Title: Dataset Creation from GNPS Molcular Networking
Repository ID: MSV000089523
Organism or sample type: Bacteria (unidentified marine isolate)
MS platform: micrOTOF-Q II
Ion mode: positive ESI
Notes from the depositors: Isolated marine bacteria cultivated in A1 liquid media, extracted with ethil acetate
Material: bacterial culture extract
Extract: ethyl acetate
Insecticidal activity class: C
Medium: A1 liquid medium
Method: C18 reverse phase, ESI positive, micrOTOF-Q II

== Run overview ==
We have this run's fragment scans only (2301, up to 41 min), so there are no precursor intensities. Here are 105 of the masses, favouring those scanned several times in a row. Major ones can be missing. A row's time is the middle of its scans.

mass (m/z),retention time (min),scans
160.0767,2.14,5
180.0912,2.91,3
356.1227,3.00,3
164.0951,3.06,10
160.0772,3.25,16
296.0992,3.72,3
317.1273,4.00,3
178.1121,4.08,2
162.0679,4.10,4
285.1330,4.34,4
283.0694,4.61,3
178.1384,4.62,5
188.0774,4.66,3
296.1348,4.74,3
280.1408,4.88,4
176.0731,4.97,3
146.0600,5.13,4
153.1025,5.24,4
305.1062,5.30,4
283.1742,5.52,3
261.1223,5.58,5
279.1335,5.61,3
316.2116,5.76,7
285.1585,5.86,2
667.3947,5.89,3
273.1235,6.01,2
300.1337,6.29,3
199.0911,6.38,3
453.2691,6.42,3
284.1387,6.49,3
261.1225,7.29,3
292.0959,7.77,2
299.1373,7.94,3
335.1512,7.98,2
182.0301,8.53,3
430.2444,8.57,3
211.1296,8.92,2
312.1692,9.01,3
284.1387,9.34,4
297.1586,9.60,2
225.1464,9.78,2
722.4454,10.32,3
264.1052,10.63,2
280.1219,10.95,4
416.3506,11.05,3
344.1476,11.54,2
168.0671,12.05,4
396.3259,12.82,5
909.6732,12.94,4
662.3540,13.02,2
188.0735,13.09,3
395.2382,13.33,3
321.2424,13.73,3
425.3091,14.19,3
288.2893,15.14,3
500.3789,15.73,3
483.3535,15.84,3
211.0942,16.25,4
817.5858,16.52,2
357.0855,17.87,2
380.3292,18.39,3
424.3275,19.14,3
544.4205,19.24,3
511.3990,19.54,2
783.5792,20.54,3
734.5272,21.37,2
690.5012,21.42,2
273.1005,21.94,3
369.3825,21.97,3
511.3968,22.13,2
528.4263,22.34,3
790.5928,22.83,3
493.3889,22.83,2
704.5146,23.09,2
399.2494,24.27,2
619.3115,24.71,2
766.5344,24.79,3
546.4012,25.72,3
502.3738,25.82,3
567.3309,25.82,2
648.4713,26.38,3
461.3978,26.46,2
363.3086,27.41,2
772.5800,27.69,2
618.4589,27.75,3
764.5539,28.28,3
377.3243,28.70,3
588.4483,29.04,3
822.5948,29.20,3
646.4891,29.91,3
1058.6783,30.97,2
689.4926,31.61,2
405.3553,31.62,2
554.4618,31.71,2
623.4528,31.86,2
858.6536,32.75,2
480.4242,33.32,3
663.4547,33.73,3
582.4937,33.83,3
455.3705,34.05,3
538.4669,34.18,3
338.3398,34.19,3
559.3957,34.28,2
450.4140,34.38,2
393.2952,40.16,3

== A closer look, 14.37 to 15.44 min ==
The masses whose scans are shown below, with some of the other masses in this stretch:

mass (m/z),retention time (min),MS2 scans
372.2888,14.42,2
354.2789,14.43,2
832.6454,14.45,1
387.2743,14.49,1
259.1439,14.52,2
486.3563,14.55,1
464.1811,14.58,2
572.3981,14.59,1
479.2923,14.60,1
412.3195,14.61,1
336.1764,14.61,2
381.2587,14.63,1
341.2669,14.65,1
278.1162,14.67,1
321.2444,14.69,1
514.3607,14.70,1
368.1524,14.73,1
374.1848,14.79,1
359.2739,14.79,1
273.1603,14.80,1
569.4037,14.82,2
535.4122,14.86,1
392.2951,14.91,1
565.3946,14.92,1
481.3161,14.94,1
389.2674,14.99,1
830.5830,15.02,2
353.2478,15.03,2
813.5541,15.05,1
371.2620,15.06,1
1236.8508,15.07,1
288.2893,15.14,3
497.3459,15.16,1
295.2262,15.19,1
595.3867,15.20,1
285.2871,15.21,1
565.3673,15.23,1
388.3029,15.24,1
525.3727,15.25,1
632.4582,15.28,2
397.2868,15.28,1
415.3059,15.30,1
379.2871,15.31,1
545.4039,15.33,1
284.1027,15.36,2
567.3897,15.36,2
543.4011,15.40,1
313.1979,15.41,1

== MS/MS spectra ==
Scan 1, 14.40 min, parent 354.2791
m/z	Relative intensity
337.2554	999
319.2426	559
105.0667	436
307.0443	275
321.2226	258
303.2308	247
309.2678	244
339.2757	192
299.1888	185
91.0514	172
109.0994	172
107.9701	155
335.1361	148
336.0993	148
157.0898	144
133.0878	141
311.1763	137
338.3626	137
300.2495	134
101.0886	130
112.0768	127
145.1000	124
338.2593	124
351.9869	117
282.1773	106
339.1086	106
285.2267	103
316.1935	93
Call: Mass differences fit H2O + NH3 to 319.2426. Fragments with one fitting formula: 112.0768 C6H10NO+.

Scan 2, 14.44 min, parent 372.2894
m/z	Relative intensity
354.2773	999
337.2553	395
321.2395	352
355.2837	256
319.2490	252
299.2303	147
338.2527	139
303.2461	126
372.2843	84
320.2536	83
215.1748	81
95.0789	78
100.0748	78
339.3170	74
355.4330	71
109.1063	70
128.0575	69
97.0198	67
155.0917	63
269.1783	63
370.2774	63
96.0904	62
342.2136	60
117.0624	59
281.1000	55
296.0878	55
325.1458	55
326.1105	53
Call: Composition C24H38NO2+; not identified further. A better scan would help confirm this.

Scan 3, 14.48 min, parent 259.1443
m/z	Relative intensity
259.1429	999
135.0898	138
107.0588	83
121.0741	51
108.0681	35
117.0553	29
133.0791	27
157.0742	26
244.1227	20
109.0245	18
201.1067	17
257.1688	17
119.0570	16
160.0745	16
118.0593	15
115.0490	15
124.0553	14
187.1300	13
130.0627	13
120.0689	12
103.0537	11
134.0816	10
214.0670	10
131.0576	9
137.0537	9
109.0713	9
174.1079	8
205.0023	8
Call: Best ion formula, uncertain: C15H19N2O2+.
Assigned peaks:
- 259.1429 C15H19N2O2+ (precursor)
- 160.0745 C10H10NO+ (loss of C5H9NO)
- 157.0742 C10H9N2+
- 135.0898 C8H11N2+
- 130.0627 C9H8N+
- 121.0741 C7H9N2+
- 115.0490 C4H7N2O2+
- 107.0588 C6H7N2+
- 103.0537 C8H7+

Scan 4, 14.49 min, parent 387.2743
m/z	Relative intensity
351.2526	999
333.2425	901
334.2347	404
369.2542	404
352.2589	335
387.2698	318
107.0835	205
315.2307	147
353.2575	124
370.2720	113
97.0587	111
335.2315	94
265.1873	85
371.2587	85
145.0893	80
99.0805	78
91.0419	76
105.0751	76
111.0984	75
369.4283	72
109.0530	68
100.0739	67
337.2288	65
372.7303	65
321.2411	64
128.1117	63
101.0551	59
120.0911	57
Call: Best ion formula, uncertain: C21H39O6+.
Assigned peaks:
- 387.2698 C21H39O6+ (precursor)
- 351.2526 C21H35O4+ (loss of 2 H2O)
- 333.2425 C21H33O3+ (loss of 3 H2O)
- 321.2411 C20H33O3+
- 315.2307 C21H31O2+
- 107.0835 C8H11+
- 99.0805 C6H11O+

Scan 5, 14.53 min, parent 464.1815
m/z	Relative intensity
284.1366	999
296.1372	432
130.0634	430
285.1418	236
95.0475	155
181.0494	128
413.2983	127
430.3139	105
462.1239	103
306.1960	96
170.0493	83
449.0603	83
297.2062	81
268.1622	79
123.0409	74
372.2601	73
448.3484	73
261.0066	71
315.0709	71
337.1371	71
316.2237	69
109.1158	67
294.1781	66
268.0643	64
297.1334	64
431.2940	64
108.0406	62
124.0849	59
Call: Tentative formulas, best first: C25H26N3O6+ 0.11.

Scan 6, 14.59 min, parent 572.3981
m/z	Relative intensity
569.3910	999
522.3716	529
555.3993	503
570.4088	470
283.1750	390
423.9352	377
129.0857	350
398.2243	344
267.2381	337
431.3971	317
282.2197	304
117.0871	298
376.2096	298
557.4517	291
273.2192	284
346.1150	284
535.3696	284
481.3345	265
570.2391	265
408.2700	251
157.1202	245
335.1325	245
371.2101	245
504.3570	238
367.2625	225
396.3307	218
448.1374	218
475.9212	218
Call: Mass differences fit C3H9NO2 to 481.3345.

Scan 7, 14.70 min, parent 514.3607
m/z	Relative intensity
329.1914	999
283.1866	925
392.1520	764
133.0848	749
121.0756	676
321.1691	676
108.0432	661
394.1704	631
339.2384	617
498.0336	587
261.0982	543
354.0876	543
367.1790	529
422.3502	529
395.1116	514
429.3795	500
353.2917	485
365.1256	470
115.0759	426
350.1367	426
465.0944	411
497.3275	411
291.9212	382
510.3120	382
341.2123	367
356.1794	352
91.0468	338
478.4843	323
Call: Mass differences fit NH3 to 497.3275.

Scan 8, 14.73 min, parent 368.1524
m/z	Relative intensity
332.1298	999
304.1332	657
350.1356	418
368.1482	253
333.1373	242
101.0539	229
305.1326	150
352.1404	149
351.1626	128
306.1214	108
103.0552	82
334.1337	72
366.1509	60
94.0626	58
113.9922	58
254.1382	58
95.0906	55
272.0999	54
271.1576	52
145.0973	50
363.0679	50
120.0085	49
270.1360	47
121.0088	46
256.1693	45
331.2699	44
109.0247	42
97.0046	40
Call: Mass differences fit 2 H2O to 332.1298, CH2O2 + H2O to 304.1332.

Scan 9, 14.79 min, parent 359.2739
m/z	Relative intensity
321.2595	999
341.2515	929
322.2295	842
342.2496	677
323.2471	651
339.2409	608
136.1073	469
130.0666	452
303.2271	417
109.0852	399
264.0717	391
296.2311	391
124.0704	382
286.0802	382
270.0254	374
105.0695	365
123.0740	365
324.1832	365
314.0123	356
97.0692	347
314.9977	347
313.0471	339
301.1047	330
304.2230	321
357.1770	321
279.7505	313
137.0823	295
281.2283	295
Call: Mass differences fit C6H6 to 281.2283.

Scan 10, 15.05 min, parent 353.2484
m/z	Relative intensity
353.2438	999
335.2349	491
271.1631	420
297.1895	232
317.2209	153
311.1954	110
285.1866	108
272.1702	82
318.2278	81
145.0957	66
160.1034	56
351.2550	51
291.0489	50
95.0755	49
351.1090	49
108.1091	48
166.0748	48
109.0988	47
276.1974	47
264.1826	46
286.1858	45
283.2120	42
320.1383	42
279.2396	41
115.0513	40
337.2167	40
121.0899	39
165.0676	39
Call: Best ion formula, uncertain: C24H33O2+.

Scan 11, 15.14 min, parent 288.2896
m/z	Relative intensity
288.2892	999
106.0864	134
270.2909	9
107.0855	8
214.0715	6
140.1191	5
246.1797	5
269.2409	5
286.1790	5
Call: Best ion formula, uncertain: C17H38NO2+.
Assigned peaks:
- 288.2892 C17H38NO2+ (precursor)
- 107.0855 C8H11+
- 106.0864 C4H12NO2+

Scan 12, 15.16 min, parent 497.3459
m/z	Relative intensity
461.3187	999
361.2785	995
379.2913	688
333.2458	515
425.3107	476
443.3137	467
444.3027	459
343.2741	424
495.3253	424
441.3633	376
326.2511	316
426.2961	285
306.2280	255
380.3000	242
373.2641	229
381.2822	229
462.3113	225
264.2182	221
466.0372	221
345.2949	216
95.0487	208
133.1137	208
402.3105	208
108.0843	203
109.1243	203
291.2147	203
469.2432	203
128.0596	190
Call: Mass differences fit 2 H2O to 461.3187, 3 H2O to 443.3137.

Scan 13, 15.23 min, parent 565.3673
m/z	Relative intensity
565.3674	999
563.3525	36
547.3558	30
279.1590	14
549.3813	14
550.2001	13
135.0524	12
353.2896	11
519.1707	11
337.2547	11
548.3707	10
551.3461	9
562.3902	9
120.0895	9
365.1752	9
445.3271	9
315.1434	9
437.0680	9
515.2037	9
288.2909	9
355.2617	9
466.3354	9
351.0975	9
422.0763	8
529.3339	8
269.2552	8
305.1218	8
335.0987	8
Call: Tentative formulas, best first: C27H53N2O10+ 0.10. Mass differences fit H2O to 547.3558.

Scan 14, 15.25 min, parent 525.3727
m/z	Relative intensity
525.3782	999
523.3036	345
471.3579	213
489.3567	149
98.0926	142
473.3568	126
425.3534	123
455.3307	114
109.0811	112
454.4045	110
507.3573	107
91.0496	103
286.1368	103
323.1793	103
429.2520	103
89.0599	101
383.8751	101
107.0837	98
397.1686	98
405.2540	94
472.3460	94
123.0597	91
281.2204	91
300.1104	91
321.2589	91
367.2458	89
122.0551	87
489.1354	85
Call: Mass differences fit H2O to 507.3573. Fragments with one fitting formula: 89.0599 C4H9O2+. Often a marker: 89.0599 (polyethylene glycol unit); isomers are possible.

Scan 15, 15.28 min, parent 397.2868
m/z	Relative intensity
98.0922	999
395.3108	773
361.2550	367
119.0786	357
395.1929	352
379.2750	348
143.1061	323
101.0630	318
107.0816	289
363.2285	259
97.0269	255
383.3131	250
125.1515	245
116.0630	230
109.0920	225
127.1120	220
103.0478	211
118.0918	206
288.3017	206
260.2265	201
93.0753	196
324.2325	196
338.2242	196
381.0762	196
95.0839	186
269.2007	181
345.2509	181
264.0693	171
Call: Mass differences fit H2O to 379.2750. Fragments with one fitting formula: 103.0478 C3H7N2O2+.

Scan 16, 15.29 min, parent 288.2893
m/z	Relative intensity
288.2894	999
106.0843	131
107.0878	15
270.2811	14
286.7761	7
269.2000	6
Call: Composition C17H38NO2+; not identified further.
Assigned peaks:
- 288.2894 C17H38NO2+ (precursor)
- 106.0843 C4H12NO2+

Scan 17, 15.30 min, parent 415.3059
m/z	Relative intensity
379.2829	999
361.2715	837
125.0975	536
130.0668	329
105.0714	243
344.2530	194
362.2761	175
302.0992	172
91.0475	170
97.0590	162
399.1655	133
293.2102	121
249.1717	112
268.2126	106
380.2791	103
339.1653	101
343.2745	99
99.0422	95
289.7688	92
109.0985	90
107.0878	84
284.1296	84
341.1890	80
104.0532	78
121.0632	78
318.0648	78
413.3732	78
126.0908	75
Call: Best ion formula, uncertain: C23H43O6+.

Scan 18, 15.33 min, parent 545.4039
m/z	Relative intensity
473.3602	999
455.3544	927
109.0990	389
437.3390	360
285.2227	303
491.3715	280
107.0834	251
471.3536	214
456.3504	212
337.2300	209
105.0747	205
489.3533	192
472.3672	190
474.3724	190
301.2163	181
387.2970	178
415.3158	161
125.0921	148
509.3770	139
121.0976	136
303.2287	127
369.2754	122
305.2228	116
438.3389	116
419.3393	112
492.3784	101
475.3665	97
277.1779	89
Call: Best ion formula, uncertain: C30H57O8+.
Candidates for C30H56O8 [M+H]+, with the chance of each:
- Cryptocaryol C, CCCCCCCCCCCCCCCC(O)CC(O)CC(O)CC(O)CC(O)CC1OC(=O)C=CC1O: 38%
- other: 62%
Assigned peaks:
- 509.3770 C30H53O6+ (loss of 2 H2O)
- 491.3715 C30H51O5+ (loss of 3 H2O)
- 473.3602 C30H49O4+
- 455.3544 C30H47O3+
- 419.3393 C23H47O6+
- 415.3158 C27H43O3+
- 285.2227 C20H29O+
- 277.1779 C17H25O3+
- 109.0990 C8H13+
- 107.0834 C8H11+

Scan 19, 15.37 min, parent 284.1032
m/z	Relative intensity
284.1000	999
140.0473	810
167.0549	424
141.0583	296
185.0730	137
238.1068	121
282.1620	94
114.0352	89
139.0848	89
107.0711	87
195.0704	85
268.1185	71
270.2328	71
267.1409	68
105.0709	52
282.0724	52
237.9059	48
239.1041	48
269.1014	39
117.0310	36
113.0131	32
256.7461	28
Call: Likely formula C15H13N3O3 ([M+H]+, ion C15H14N3O3+).
Candidates for C15H13N3O3 [M+H]+, with the chance of each:
- 2-(9H-pyrido[3,4-b]indole-3-carbonylamino)propanoic acid, CC(NC(=O)c1cc2c(cn1)[nH]c1ccccc12)C(=O)O: 20%
- methyl 2-(9H-pyrido[3,4-b]indole-3-carbonylamino)acetate, COC(=O)CNC(=O)c1cc2c(cn1)[nH]c1ccccc12: 10%
- other: 70%
Assigned peaks:
- 284.1000 C15H14N3O3+ (precursor)
- 140.0473 C10H6N+
- 105.0709 C8H9+

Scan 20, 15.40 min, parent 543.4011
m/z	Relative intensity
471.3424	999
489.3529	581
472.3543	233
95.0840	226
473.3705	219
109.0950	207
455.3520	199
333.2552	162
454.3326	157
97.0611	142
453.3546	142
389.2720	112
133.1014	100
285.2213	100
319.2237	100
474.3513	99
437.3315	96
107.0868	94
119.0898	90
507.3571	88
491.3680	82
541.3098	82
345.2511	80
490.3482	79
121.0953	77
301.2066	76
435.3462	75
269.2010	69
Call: Fragments with one fitting formula: 121.0953 C4H13N2O2+, 107.0868 C8H11+.

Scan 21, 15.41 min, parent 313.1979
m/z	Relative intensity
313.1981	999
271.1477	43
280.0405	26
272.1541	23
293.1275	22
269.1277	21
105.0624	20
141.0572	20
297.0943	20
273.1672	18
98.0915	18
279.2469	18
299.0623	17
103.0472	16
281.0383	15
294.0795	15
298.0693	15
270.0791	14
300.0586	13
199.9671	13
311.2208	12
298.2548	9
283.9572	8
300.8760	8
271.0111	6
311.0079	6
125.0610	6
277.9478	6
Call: Mass differences fit C3H6 to 271.1477. Fragments with one fitting formula: 125.0610 C7H9O2+.

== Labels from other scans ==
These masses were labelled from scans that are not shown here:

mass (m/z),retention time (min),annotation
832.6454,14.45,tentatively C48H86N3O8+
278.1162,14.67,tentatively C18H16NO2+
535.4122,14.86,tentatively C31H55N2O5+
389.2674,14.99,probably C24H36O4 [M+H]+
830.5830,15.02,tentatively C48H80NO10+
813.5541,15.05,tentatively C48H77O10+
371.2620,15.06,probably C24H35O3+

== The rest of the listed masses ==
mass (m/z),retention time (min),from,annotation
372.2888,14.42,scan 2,probably C24H38NO2+
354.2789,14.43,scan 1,unassigned
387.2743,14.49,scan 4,tentatively C21H39O6+
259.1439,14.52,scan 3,tentatively C15H19N2O2+
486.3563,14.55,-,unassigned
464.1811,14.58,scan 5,unassigned
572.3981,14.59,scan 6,unassigned
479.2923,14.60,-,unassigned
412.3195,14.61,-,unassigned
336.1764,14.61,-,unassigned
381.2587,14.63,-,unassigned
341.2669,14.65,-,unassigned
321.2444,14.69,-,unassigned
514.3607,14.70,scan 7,unassigned
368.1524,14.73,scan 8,unassigned
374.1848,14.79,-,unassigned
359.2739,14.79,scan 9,unassigned
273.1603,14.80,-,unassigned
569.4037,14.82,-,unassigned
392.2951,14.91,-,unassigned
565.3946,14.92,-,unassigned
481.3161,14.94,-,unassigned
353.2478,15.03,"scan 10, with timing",probably [M+H-2H2O]+ of the molecule that gives 389.2674 (C24H36O4)
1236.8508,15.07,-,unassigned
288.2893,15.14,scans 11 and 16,tentatively C17H38NO2+
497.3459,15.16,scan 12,unassigned
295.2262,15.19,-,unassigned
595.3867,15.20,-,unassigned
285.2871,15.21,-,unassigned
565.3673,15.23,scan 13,unassigned
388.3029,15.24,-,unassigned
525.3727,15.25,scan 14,unassigned
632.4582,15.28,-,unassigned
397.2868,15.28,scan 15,unassigned
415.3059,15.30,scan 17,tentatively C23H43O6+
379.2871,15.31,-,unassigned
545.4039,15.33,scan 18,tentatively C30H57O8+
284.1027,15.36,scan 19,probably C15H13N3O3 [M+H]+
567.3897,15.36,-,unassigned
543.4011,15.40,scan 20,unassigned
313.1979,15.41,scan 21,unassigned

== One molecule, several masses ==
- At 14.99 min, 2 masses probably come from one molecule, C24H36O4: 389.2674 [M+H]+ and 353.2478 [M+H-2H2O]+.